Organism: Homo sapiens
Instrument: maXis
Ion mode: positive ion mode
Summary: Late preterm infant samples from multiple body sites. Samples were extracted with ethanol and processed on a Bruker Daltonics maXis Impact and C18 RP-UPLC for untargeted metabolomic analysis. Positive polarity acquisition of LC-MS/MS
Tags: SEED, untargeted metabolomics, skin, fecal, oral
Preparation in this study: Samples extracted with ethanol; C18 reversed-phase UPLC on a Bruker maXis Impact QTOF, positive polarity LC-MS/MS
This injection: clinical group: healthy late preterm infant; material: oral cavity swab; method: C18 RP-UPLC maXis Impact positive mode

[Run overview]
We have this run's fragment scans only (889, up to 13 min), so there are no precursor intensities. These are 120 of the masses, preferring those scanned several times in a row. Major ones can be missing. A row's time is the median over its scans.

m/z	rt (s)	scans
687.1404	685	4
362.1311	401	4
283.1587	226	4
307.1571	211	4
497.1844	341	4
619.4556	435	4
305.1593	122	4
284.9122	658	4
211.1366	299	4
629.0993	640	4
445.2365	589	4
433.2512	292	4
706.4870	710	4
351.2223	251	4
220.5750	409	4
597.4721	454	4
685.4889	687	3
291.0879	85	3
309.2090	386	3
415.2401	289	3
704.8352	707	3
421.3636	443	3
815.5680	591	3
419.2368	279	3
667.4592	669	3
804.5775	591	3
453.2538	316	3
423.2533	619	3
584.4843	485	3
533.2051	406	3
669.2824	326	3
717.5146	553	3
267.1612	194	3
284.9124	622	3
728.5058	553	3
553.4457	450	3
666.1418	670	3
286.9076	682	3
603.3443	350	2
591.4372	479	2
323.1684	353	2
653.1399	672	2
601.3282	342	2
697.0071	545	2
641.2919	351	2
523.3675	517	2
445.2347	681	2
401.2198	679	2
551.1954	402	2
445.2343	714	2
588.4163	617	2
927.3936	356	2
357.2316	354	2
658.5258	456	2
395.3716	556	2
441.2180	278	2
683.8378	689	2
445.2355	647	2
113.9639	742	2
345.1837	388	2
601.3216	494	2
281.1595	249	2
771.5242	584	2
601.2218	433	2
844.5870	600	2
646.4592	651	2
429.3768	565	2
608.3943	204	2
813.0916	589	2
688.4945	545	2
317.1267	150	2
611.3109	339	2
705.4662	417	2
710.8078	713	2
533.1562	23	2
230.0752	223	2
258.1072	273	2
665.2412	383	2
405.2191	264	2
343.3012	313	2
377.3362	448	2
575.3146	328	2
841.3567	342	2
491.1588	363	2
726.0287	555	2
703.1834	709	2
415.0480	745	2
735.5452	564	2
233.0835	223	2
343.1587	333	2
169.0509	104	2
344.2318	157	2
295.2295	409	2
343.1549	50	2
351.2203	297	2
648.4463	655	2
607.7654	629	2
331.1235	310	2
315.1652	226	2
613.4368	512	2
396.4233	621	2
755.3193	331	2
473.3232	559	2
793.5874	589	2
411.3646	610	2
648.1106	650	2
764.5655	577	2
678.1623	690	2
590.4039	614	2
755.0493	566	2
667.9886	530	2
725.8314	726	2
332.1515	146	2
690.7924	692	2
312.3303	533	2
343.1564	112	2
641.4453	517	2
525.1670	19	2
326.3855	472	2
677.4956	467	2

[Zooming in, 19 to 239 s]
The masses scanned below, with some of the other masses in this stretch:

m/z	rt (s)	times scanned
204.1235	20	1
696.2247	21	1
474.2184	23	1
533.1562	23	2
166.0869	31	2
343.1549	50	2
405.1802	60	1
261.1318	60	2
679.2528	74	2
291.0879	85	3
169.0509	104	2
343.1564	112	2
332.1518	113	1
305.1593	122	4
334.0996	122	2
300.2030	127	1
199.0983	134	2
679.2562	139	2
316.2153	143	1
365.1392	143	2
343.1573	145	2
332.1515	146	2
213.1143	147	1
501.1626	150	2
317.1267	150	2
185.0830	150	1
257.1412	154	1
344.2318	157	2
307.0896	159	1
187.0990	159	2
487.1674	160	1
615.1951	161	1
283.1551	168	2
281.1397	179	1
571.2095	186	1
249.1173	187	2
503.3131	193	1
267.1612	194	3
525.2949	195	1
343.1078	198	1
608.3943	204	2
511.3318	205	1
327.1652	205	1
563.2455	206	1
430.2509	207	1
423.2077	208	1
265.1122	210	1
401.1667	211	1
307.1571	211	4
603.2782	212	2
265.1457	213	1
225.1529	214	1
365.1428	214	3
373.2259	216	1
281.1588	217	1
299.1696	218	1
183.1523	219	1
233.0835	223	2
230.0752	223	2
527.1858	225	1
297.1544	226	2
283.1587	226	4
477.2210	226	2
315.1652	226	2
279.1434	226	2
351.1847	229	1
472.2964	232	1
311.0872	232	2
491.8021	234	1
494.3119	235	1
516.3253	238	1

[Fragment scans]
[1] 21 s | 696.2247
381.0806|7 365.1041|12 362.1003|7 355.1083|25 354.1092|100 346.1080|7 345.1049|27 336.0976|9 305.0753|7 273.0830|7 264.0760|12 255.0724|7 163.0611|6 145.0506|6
Ranked ion formulas (unconfirmed): C42H34NO9+, score 0.10.

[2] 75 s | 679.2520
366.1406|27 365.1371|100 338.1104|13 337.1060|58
Ranked ion formulas (unconfirmed): C40H39O10+, score 0.15.

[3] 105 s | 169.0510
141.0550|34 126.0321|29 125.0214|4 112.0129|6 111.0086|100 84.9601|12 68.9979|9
Tentatively 2,6-Dimethoxyquinone, COC1=CC(=O)C=C(OC)C1=O (C8H8O4, [M+H]+). Class: Organooxygen compounds.
Peak formulas, by exact mass: 68.9979: C3HO2+ (loss of C5H8O2) | 111.0086: C5H3O3+ (loss of C3H6O) | 141.0550: C7H9O3+ (loss of CO)
Candidates for C8H8O4 [M+H]+, with the chance of each: 2,6-Dimethoxyquinone, COC1=CC(=O)C=C(OC)C1=O 0.60 | 2,5-Dimethoxy-1,4-benzoquinone, COC1=CC(=O)C(OC)=CC1=O 0.14 | 4,5-dimethoxycyclohexa-3,5-diene-1,2-dione, COC1=CC(=O)C(=O)C=C1OC 0.05 | 3,5-dimethoxycyclohexa-3,5-diene-1,2-dione, COC1=CC(=O)C(=O)C(OC)=C1 0.04 | something else 0.17

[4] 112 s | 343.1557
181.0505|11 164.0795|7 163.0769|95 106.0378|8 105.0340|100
Tentatively Di(propylene glycol) dibenzoate, CC(COCC(C)OC(=O)c1ccccc1)OC(=O)c1ccccc1 (C20H22O5, [M+H]+). Class: Benzene and substituted derivatives.
Peak formulas, by exact mass: 105.0340: C7H5O+ | 163.0769: C10H11O2+ (loss of C10H12O3) | 181.0505: C9H9O4+ (loss of C11H14O)
Candidates for C20H22O5 [M+H]+, with the chance of each: Di(propylene glycol) dibenzoate, CC(COCC(C)OC(=O)c1ccccc1)OC(=O)c1ccccc1 0.60 | 2-(2-benzoyloxypropoxy)propyl benzoate, CC(COC(=O)c1ccccc1)OCC(C)OC(=O)c1ccccc1 0.11 | 3-(3-benzoyloxypropoxy)propyl benzoate, O=C(OCCCOCCCOC(=O)c1ccccc1)c1ccccc1 0.10 | 2-(1-benzoyloxypropan-2-yloxy)propyl benzoate, CC(COC(=O)c1ccccc1)OC(C)COC(=O)c1ccccc1 0.09 | something else 0.10

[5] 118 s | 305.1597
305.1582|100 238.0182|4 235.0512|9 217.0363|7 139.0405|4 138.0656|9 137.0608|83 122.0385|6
[M+Na]+ of C12H26O7, probably Hexaethylene glycol, OCCOCCOCCOCCOCCOCCO. Another ion of the same compound would help confirm this.
Peak formulas, by exact mass: 137.0608: C8H9O2+ | 139.0405: C7H7O3+ | 305.1582: C12H26NaO7+ precursor

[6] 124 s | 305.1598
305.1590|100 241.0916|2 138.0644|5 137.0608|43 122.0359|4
[M+Na]+ of C12H26O7, probably Hexaethylene glycol, OCCOCCOCCOCCOCCOCCO. Another ion of the same compound would help confirm this.
Peak formulas, by exact mass: 137.0608: C8H9O2+ | 305.1590: C12H26NaO7+ precursor

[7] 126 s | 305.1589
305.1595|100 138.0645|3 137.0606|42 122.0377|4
[M+Na]+ of C12H26O7, probably Hexaethylene glycol, OCCOCCOCCOCCOCCOCCO. Another ion of the same compound would help confirm this.
Peak formulas, by exact mass: 137.0606: C8H9O2+ | 305.1595: C12H26NaO7+ precursor

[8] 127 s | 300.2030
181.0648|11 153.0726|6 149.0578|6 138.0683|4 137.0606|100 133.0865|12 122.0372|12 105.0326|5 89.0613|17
Elutes with scan 5, and together they fit one molecule, C12H26O7, as [M+Na]+ there and [M+NH4]+ here. [M+NH4]+ of C12H26O7, probably Hexaethylene glycol, OCCOCCOCCOCCOCCOCCO.
Peak formulas, by exact mass: 89.0613: C4H9O2+ (piece *CCOCCO) | 105.0326: C7H5O+ | 133.0865: C6H13O3+ (piece *CCOCCOCCO) | 137.0606: C8H9O2+
Candidates for C12H26O7 [M+NH4]+, with the chance of each: Hexaethylene glycol, OCCOCCOCCOCCOCCOCCO 0.85 | something else 0.15

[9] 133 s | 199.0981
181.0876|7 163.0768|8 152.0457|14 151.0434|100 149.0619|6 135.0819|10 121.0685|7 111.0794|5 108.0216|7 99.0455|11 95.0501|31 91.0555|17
Ion C10H15O4+, likely [M+H]+ of C10H14O4; structure open. Some main peaks are unassigned, so the spectrum may be mixed.

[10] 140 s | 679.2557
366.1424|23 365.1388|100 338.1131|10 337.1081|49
Ranked ion formulas (unconfirmed): C33H43O15+, score 0.17; C40H39O10+, score 0.09.

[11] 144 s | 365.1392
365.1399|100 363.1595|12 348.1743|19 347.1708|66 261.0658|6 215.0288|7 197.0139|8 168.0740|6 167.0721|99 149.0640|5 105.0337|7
Ion formula probably C20H22NaO5+. Another ion of the same compound would help confirm this.
Peak formulas, by exact mass: 105.0337: C7H5O+ | 167.0721: C9H11O3+ (loss of C11H11NaO2) | 365.1399: C20H22NaO5+ precursor

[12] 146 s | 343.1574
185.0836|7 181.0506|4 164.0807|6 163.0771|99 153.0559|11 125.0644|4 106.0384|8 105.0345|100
Tentatively Di(propylene glycol) dibenzoate, CC(COCC(C)OC(=O)c1ccccc1)OC(=O)c1ccccc1 (C20H22O5, [M+H]+). Class: Benzene and substituted derivatives.
Peak formulas, by exact mass: 105.0345: C7H5O+ | 153.0559: C8H9O3+ (loss of C12H14O2) | 163.0771: C10H11O2+ (loss of C10H12O3) | 181.0506: C9H9O4+ (loss of C11H14O)
Candidates for C20H22O5 [M+H]+, with the chance of each: Di(propylene glycol) dibenzoate, CC(COCC(C)OC(=O)c1ccccc1)OC(=O)c1ccccc1 0.60 | 2-(2-benzoyloxypropoxy)propyl benzoate, CC(COC(=O)c1ccccc1)OCC(C)OC(=O)c1ccccc1 0.11 | 3-(3-benzoyloxypropoxy)propyl benzoate, O=C(OCCCOCCCOC(=O)c1ccccc1)c1ccccc1 0.10 | 2-(1-benzoyloxypropan-2-yloxy)propyl benzoate, CC(COC(=O)c1ccccc1)OC(C)COC(=O)c1ccccc1 0.09 | something else 0.10

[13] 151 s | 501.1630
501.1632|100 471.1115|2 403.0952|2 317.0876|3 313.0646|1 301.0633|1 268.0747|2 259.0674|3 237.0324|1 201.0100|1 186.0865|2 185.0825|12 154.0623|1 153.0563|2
[M+Na]+ of C20H30O13; a weak lead is Kelampayoside A, COc1cc(OC2OC(COC3OCC(O)(CO)C3O)C(O)C(O)C2O)cc(OC)c1OC or something close to it. This scan alone may not settle the call.
Peak formulas, by exact mass: 153.0563: C8H9O3+ | 185.0825: C9H13O4+ | 259.0674: C7H15O10+ | 471.1115: C18H24NaO13+ (loss of C2H6) | 501.1632: C20H30NaO13+ precursor

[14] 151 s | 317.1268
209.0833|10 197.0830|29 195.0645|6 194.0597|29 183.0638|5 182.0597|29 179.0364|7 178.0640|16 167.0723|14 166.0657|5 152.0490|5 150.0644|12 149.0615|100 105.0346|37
[M+H]+ of C18H18O5, probably Diethylene glycol dibenzoate, O=C(OCCOCCOC(=O)c1ccccc1)c1ccccc1. The selected precursor is its M+2 isotope peak.

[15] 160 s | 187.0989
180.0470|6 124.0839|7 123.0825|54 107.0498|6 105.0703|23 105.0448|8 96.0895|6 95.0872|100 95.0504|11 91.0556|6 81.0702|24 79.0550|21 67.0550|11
Ion C9H15O4+, likely [M+H]+ of C9H14O4; structure open. This scan alone may not settle the call.
Peak formulas, by exact mass: 67.0550: C5H7+ (loss of C4H8O4) | 79.0550: C6H7+ (loss of C3H8O4) | 81.0702: C6H9+ (loss of C3H6O4) | 91.0556: C7H7+ | 95.0504: C6H7O+ (loss of C3H8O3) | 95.0872: C7H11+ (loss of C2H4O4) | 105.0703: C8H9+ | 107.0498: C7H7O+ | 123.0825: C8H11O+ (loss of CH2O2 + H2O)

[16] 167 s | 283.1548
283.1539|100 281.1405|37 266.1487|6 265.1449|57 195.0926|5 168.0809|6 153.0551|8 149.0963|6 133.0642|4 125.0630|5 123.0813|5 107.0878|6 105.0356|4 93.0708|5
Ion formula probably C15H23O5+. This scan alone may not settle the call.
Peak formulas, by exact mass: 93.0708: C7H9+ (loss of C8H14O5) | 123.0813: C8H11O+ (loss of C7H12O4) | 133.0642: C9H9O+ (loss of C6H14O4) | 149.0963: C10H13O+ (loss of C5H10O4) | 153.0551: C8H9O3+ (loss of C7H14O2) | 265.1449: C15H21O4+ (loss of H2O) | 283.1539: C15H23O5+ precursor

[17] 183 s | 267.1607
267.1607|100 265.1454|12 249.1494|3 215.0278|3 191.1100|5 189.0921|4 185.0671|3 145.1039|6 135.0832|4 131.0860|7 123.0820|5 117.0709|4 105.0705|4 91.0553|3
Ion formula C15H23O4+; adduct and structure open.

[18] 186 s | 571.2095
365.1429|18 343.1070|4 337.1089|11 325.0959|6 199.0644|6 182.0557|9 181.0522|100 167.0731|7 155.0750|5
Ion formula probably C26H35O14+. This scan alone may not settle the call. Some main peaks are unassigned, so the spectrum may be mixed.

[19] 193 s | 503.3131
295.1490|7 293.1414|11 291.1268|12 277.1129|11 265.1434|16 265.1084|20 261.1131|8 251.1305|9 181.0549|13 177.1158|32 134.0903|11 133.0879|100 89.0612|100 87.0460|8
C22H46O12, seen as [M+H]+; assigned to undecaethylene glycol, OCCOCCOCCOCCOCCOCCOCCOCCOCCOCCOCCO.
Peak formulas, by exact mass: 87.0460: C4H7O2+ | 89.0612: C4H9O2+ (piece *CCOCCO) | 133.0879: C6H13O3+ (piece *CCOCCOCCO) | 251.1305: C14H19O4+ | 261.1131: C15H17O4+ | 265.1084: C14H17O5+ | 265.1434: C15H21O4+
Candidates for C22H46O12 [M+H]+, with the chance of each: undecaethylene glycol, OCCOCCOCCOCCOCCOCCOCCOCCOCCOCCOCCO 0.92 | something else 0.08

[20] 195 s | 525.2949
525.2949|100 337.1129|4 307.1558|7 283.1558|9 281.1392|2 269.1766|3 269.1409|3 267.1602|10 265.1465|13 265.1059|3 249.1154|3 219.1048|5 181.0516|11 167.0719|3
Appears at about the same time as scan 19, and together they fit one molecule, C22H46O12, as [M+H]+ there and [M+Na]+ here. [M+Na]+ of C22H46O12, probably undecaethylene glycol, OCCOCCOCCOCCOCCOCCOCCOCCOCCOCCOCCO. Another ion of the same compound would help confirm this.
Peak formulas, by exact mass: 167.0719: C9H11O3+ | 181.0516: C9H9O4+ | 249.1154: C14H17O4+ | 265.1465: C15H21O4+ | 269.1409: C14H21O5+ | 269.1766: C15H25O4+ | 283.1558: C15H23O5+ | 337.1129: C11H22NaO10+ (loss of C11H24O2) | 525.2949: C22H46NaO12+ precursor

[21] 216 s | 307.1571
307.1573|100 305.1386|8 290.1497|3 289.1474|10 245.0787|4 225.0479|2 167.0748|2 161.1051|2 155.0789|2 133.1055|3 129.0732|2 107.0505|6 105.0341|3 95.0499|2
Ion formula probably C17H23O5+. This scan alone may not settle the call.
Peak formulas, by exact mass: 95.0499: C6H7O+ | 105.0341: C7H5O+ | 107.0505: C7H7O+ | 245.0787: C14H13O4+ | 289.1474: C17H21O4+ (loss of H2O) | 307.1573: C17H23O5+ precursor
Candidates for C17H22O5 [M+H]+, with the chance of each: Tenulin, CC1CC2OC(=O)C3(C)C2C(OC3(C)O)C2(C)C(=O)C=CC12 0.29 | something else 0.71

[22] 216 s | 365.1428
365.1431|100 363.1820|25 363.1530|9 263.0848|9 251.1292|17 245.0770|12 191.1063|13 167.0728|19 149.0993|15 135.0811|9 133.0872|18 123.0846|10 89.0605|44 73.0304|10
Small ions: 89.0605 C4H9O2+, 73.0304 C3H5O2+. Often a marker: 89.0605 (polyethylene glycol unit); isomers are possible.

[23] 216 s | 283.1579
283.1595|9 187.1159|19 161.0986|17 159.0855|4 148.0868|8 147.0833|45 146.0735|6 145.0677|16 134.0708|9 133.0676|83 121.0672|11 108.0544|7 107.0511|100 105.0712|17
Ion formula probably C15H23O5+. This scan alone may not settle the call. Some main peaks are unassigned, so the spectrum may be mixed.

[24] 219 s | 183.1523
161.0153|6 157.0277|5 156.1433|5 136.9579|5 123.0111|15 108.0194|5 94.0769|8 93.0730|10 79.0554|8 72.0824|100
Small ions: 79.0554 C6H7+, 72.0824 C4H10N+.

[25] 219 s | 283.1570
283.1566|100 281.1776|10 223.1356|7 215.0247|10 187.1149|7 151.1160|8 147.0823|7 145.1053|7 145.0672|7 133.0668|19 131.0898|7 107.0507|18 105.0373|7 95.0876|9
Ion formula probably C15H23O5+. This scan alone may not settle the call.

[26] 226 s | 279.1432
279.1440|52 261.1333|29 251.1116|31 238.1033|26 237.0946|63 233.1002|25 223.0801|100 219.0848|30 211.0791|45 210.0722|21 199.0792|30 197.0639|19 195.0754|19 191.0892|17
Ranked ion formulas (unconfirmed): C16H23O2S+, score 0.15. Precursor loses C2H4 to 251.1116, C3H6 to 237.0946, C4H8 to 223.0801, C5H8 to 211.0791.

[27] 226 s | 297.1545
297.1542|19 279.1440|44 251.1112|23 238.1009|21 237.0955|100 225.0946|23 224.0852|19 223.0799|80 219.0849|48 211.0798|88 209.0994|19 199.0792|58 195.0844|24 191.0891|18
Likely metal adduct ion.

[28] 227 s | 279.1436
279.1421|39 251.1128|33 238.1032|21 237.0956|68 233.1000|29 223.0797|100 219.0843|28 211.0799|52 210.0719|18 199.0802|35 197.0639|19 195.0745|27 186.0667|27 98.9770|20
Precursor loses C2H4 to 251.1128, C3H6 to 237.0956, C4H8 to 223.0797, C5H8 to 211.0799.

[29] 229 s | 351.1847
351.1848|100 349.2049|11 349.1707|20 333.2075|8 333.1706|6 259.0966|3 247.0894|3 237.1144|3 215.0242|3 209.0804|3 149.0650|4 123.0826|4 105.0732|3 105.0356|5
Small ions: 123.0826 C8H11O+.

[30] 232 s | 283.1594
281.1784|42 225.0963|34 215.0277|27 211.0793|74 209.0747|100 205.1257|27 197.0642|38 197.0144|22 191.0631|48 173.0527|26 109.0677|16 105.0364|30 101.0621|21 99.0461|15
Unassigned.

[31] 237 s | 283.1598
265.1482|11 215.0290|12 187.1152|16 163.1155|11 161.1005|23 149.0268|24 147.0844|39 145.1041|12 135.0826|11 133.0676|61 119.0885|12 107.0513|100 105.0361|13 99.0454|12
Ranked ion formulas (unconfirmed): C13H23N4OS+, score 0.56. The first would be C13H22N4OS as [M+H]+. Under C13H23N4OS+: assigned product ions: 265.1482 C13H21N4S+, 187.1152 C10H19OS+, 163.1155 C8H19OS+, 161.1005 C8H17OS+, 147.0844 C7H15OS+, 145.1041 C8H17S+, 133.0676 C6H13OS+, 119.0885 C6H15S+, 105.0361 C4H9OS+. Precursor loses H2O to 265.1482.

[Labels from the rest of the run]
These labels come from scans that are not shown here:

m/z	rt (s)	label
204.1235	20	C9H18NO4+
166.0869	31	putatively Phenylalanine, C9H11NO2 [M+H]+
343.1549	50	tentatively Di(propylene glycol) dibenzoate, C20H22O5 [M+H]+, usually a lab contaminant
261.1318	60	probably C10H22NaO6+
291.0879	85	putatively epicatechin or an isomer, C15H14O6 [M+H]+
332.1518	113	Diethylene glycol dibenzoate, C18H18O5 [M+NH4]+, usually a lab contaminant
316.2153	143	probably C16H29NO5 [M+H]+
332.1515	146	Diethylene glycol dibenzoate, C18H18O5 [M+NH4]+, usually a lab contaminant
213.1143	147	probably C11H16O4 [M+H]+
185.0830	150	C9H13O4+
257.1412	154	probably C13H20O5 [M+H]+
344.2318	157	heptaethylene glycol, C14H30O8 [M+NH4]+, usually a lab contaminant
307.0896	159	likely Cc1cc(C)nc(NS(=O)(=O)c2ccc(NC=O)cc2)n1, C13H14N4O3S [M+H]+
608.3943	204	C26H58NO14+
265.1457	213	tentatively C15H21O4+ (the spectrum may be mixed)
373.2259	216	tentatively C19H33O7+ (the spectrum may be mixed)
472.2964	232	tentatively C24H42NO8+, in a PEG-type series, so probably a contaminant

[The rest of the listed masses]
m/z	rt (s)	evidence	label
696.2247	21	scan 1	not assigned
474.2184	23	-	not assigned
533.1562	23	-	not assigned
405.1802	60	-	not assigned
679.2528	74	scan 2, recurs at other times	not assigned (perhaps background, or a peak's tail)
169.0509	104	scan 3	tentatively 2,6-Dimethoxyquinone, C8H8O4 [M+H]+
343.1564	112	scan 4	tentatively Di(propylene glycol) dibenzoate, C20H22O5 [M+H]+, usually a lab contaminant
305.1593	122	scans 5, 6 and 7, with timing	probably [M+Na]+ of the molecule that gives 300.2030 (likely Hexaethylene glycol), usually a lab contaminant
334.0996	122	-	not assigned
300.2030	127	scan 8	likely Hexaethylene glycol, C12H26O7 [M+NH4]+, usually a lab contaminant
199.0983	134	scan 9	probably C10H14O4 [M+H]+ (the spectrum may be mixed)
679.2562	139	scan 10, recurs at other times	not assigned (perhaps background, or a peak's tail)
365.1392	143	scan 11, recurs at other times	tentatively C20H22NaO5+ (perhaps background, or a peak's tail)
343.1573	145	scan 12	tentatively Di(propylene glycol) dibenzoate, C20H22O5 [M+H]+, usually a lab contaminant
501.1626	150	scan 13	tentatively Kelampayoside A or an isomer, C20H30O13 [M+Na]+
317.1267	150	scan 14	perhaps an isotope peak of C18H19O5+
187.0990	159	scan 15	probably C9H14O4 [M+H]+
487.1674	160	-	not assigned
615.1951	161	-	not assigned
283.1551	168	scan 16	tentatively C15H23O5+
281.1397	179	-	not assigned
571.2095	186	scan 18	tentatively C26H35O14+ (the spectrum may be mixed)
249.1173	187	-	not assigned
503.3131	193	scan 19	undecaethylene glycol, C22H46O12 [M+H]+, usually a lab contaminant
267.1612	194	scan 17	probably C15H23O4+
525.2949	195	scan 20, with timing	probably [M+Na]+ of the molecule that gives 503.3131 (undecaethylene glycol), usually a lab contaminant
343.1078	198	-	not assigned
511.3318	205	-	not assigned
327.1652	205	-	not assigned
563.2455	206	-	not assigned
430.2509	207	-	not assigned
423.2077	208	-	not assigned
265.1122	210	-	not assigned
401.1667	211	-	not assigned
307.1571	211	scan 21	tentatively C17H23O5+
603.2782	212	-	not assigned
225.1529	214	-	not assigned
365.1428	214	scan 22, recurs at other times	not assigned (perhaps background, or a peak's tail)
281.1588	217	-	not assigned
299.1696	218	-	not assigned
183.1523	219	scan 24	not assigned
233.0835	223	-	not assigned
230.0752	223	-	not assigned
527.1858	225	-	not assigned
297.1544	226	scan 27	probably a metal adduct ion
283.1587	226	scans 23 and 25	tentatively C15H23O5+ (the spectrum may be mixed)
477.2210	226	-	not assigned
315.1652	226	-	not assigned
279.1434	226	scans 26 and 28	not assigned
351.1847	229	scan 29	not assigned
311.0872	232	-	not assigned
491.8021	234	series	likely a PEG-type polymer or detergent, one of a series with steps of C2H4O
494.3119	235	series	likely a PEG-type polymer or detergent, one of a series with steps of C2H4O
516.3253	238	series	likely a PEG-type polymer or detergent, one of a series with steps of C2H4O

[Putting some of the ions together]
- At 127 s, 2 masses probably come from one molecule, likely Hexaethylene glycol (C12H26O7), usually a lab contaminant: 300.2030 [M+NH4]+ and 305.1593 [M+Na]+.
- At 193 s, 2 masses probably come from one molecule, undecaethylene glycol (C22H46O12), usually a lab contaminant: 503.3131 [M+H]+ and 525.2949 [M+Na]+.